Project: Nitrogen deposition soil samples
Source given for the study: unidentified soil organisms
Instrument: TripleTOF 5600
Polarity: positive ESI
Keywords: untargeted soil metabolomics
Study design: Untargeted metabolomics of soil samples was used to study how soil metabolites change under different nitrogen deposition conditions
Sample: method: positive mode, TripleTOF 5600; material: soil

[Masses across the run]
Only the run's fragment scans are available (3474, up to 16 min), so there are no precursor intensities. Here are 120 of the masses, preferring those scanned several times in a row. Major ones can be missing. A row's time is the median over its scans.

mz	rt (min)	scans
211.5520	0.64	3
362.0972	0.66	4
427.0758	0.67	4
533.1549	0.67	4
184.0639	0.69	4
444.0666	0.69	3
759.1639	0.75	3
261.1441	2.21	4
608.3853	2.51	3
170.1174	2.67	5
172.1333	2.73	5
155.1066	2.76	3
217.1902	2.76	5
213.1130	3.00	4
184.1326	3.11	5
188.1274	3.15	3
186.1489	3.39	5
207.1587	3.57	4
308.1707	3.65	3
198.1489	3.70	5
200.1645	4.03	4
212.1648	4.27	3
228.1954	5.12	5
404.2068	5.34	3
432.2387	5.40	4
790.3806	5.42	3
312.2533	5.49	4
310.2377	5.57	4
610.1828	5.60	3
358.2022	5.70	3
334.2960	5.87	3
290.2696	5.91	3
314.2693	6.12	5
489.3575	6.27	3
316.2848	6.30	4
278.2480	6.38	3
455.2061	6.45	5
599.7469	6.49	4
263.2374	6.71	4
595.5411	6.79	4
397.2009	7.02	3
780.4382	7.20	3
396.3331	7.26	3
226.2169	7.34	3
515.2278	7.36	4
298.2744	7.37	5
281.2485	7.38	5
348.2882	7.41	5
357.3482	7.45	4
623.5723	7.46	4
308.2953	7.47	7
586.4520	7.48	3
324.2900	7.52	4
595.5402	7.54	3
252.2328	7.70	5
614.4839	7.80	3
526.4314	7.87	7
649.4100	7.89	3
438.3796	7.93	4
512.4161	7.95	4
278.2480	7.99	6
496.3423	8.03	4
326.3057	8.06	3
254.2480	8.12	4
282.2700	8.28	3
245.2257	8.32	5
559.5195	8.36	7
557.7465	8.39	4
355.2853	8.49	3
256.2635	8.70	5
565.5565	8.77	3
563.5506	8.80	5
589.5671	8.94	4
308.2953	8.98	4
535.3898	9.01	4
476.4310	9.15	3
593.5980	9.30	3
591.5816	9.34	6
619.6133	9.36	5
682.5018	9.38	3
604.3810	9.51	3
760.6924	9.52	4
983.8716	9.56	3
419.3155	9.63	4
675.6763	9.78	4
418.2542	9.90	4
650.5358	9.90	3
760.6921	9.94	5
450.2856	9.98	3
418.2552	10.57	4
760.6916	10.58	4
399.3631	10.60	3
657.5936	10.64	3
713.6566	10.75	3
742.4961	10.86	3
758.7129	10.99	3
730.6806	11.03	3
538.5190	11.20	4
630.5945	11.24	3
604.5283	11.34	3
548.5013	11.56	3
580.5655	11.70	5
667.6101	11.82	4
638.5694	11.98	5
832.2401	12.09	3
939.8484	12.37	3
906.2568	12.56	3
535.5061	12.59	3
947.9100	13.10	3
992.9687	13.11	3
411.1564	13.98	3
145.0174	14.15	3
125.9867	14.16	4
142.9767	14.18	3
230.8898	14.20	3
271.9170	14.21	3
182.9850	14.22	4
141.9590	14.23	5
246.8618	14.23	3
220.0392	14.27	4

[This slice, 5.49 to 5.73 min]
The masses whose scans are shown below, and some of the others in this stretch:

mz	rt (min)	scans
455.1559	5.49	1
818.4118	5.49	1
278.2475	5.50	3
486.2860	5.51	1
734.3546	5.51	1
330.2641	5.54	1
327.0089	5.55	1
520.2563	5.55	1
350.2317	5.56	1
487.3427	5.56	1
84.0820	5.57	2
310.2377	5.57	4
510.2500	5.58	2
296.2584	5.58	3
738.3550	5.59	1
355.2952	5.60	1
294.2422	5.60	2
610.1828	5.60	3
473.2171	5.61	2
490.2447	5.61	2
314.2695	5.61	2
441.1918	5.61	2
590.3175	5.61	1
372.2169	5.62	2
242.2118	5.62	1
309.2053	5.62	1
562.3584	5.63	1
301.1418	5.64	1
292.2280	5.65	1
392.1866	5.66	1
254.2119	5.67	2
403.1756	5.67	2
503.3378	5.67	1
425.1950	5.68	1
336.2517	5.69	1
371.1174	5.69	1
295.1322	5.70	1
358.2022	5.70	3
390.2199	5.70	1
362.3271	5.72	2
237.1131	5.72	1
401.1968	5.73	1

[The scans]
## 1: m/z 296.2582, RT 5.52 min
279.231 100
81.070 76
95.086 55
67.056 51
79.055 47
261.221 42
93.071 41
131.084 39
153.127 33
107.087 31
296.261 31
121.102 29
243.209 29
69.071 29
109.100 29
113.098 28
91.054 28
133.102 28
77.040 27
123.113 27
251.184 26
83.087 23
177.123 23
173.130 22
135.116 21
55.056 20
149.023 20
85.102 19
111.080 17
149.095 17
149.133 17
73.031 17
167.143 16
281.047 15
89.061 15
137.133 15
Ion formula probably C18H34NO2+. (p = 0.84).
Annotated peaks: 69.071: C5H9+ | 79.055: C6H7+ | 81.070: C6H9+ | 85.102: C6H13+ | 91.054: C7H7+ | 93.071: C7H9+ | 95.086: C7H11+ | 107.087: C8H11+ | 111.080: C7H11O+ | 121.102: C9H13+ | 131.084: C10H11+ | 135.116: C10H15+ | 137.133: C10H17+ | 149.095: C10H13O+ | 149.133: C11H17+ | 153.127: C10H17O+ | 167.143: C11H19O+ | 243.209: C18H27+ | 261.221: C18H29O+ | 279.231: C18H31O2+ | 296.261: C18H34NO2+ precursor

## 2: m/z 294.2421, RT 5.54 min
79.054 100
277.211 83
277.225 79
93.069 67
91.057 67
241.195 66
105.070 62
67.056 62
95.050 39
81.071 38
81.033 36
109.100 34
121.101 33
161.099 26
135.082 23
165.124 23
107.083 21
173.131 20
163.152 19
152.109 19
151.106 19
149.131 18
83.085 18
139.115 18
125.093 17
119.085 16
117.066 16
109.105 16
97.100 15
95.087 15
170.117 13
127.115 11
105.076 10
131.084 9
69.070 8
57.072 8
Composition C18H32NO2+; not identified further.

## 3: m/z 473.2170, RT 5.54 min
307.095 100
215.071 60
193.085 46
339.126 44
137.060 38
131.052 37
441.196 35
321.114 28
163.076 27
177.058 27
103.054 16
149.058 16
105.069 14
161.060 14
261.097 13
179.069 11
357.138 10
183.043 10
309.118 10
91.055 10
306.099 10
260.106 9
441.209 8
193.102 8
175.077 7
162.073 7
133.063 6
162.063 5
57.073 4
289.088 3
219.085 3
Ion formula probably C26H33O8+. Much of the strong signal is not assigned to this ion.

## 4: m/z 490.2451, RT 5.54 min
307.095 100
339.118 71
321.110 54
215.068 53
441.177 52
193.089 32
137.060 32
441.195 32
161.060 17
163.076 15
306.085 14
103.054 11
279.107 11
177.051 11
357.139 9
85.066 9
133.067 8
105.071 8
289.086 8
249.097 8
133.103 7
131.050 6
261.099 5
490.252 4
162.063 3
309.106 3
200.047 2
Composition C26H36NO8+; not identified further.

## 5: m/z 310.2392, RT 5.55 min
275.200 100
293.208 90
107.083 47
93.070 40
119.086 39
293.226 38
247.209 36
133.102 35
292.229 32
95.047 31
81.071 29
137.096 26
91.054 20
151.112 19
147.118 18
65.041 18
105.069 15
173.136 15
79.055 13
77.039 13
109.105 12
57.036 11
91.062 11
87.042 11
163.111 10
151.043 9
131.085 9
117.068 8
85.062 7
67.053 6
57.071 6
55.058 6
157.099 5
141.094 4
Losses from the precursor: H2O to 292.229, H2O + NH3 to 275.200. Low-mass fragments fit 147.118 C11H15+, 133.102 C10H13+, 119.086 C9H11+, 93.070 C7H9+, 81.071 C6H9+, 79.055 C6H7+, 77.039 C6H5+, 57.071 C4H9+. No confident formula. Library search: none.

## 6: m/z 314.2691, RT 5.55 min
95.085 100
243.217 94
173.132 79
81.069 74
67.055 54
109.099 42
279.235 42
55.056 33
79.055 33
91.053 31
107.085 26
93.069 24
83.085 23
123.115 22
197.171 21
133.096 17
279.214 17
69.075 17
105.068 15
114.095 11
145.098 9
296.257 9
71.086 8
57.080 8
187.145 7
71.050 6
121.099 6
Composition C18H36NO3+; not identified further.

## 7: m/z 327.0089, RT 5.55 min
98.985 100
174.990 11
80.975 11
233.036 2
Ion formula probably C9H19Cl3O4P+.

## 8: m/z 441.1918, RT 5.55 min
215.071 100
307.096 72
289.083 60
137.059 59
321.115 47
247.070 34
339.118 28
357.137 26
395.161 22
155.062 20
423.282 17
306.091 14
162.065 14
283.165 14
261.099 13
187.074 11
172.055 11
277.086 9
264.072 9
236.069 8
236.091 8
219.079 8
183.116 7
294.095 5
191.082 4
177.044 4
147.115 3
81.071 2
Ion C25H29O7+, likely [M+H]+ of C25H28O7; structure open.

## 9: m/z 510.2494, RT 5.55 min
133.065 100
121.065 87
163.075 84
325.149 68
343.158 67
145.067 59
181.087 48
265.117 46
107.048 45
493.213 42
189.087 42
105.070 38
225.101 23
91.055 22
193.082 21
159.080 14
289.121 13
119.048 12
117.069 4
Composition C29H36NO7+; not identified further. (p = 0.98). Likely class: Benzene and substituted derivatives.
Annotated peaks: 91.055: C7H7+ | 105.070: C8H9+ | 117.069: C9H9+ | 121.065: C8H9O+ | 133.065: C9H9O+ | 159.080: C11H11O+ | 163.075: C10H11O2+ | 181.087: C10H13O3+ | 289.121: C20H17O2+ | 343.158: C23H21NO2+•

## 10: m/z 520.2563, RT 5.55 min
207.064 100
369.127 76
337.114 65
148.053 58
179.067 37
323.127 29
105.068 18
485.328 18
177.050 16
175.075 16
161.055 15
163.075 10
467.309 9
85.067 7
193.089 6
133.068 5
Composition C27H38NO9+; not identified further. This scan alone may not settle the call.

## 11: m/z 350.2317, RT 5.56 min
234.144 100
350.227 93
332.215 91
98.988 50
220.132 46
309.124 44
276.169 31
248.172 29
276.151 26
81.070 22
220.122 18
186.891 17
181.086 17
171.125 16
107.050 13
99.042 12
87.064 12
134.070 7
Ion formula probably C18H33NNaO4+. Another ion of the same compound would help confirm this.

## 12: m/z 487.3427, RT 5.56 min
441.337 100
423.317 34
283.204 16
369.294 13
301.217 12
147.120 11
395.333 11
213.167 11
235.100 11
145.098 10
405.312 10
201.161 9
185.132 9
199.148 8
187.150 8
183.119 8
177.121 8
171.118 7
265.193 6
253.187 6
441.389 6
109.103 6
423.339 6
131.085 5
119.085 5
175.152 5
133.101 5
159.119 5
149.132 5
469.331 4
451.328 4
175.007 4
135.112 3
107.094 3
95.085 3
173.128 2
Composition C30H47O5+; not identified further. This scan alone may not settle the call. (p = 0.93).
Annotated peaks: 119.085: C9H11+ | 131.085: C10H11+ | 133.101: C10H13+ | 149.132: C11H17+ | 171.118: C13H15+ | 185.132: C14H17+ | 199.148: C15H19+ | 265.193: C20H25+ | 283.204: C20H27O+ | 301.217: C20H29O2+ | 395.333: C28H43O+ | 405.312: C29H41O+ | 441.337: C29H45O3+ | 469.331: C30H45O4+

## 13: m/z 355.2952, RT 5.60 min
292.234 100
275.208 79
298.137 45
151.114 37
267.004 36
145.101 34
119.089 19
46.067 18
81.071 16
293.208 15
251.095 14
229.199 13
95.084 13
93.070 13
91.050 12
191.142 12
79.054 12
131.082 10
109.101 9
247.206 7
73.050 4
Composition C20H39N2O3+; not identified further. Another ion of the same compound would help confirm this. Much of the strong signal is not assigned to this ion.

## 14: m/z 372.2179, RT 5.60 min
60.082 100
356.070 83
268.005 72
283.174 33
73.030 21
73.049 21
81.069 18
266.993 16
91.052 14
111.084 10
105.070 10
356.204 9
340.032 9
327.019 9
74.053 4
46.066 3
Ion formula probably C22H30NO4+. Much of the strong signal is not assigned to this ion.

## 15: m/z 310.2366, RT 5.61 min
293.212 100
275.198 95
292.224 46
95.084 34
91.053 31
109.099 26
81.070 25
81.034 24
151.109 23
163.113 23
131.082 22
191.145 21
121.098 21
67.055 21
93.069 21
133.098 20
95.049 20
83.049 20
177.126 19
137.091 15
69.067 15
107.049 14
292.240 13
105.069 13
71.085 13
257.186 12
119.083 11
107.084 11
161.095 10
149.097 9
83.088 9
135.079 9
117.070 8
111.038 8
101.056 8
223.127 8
Composition C18H32NO3+; not identified further. This scan alone may not settle the call.

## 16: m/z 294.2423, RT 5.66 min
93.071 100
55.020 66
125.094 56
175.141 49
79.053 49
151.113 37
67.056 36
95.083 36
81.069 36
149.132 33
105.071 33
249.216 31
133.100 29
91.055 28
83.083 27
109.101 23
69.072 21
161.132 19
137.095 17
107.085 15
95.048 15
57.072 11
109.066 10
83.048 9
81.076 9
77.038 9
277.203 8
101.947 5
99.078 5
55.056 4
Composition C18H32NO2+; not identified further. This scan alone may not settle the call. Much of the strong signal is not assigned to this ion.

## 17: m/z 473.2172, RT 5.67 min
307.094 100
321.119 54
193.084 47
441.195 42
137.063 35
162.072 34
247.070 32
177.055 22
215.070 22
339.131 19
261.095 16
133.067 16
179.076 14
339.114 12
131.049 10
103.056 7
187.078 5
Ion formula probably C26H33O8+. This scan alone may not settle the call. Much of the strong signal is not assigned to this ion.

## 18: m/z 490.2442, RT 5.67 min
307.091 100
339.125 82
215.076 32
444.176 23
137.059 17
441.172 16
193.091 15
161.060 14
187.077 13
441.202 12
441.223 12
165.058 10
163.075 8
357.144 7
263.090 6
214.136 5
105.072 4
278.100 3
Composition C26H36NO8+; not identified further. This scan alone may not settle the call. Much of the strong signal is not assigned to this ion.

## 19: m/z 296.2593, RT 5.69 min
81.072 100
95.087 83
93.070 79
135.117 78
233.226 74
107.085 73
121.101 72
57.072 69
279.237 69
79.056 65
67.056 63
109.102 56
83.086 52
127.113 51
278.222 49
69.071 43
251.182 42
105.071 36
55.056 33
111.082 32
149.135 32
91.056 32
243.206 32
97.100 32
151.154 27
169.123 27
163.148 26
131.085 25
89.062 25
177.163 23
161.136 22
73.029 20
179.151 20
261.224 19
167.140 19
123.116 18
Composition C18H34NO2+; not identified further. This scan alone may not settle the call.

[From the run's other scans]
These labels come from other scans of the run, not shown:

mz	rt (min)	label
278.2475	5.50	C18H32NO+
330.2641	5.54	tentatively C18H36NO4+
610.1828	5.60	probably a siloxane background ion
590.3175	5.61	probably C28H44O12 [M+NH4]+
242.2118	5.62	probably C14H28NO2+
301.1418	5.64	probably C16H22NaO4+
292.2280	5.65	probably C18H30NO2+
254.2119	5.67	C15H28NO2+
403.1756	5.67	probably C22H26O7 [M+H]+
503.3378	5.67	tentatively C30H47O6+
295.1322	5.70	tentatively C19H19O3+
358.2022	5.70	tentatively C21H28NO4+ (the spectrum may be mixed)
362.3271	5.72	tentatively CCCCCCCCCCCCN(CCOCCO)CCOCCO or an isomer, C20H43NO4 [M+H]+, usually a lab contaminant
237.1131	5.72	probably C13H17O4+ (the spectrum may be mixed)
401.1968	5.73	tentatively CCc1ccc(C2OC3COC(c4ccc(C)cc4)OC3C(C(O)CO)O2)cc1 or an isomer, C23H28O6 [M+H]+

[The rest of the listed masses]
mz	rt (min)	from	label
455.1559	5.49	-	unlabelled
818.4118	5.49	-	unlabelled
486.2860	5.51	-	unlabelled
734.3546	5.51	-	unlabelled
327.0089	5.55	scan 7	tentatively C9H19Cl3O4P+
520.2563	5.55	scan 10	probably C27H38NO9+
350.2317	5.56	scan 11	tentatively C18H33NNaO4+
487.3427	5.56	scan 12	probably C30H47O5+
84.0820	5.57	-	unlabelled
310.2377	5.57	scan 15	probably C18H32NO3+
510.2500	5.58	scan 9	C29H36NO7+
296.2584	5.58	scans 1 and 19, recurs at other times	tentatively C18H34NO2+ (perhaps background, or a peak's tail)
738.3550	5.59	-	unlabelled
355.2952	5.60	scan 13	probably C20H39N2O3+ (the spectrum may be mixed)
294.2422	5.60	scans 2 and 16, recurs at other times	probably C18H32NO2+ (perhaps background, or a peak's tail)
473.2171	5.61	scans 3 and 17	tentatively C26H33O8+ (the spectrum may be mixed)
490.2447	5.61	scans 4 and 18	probably C26H36NO8+
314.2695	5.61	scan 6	probably C18H36NO3+
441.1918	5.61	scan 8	probably C25H28O7 [M+H]+
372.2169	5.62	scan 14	tentatively C22H30NO4+ (the spectrum may be mixed)
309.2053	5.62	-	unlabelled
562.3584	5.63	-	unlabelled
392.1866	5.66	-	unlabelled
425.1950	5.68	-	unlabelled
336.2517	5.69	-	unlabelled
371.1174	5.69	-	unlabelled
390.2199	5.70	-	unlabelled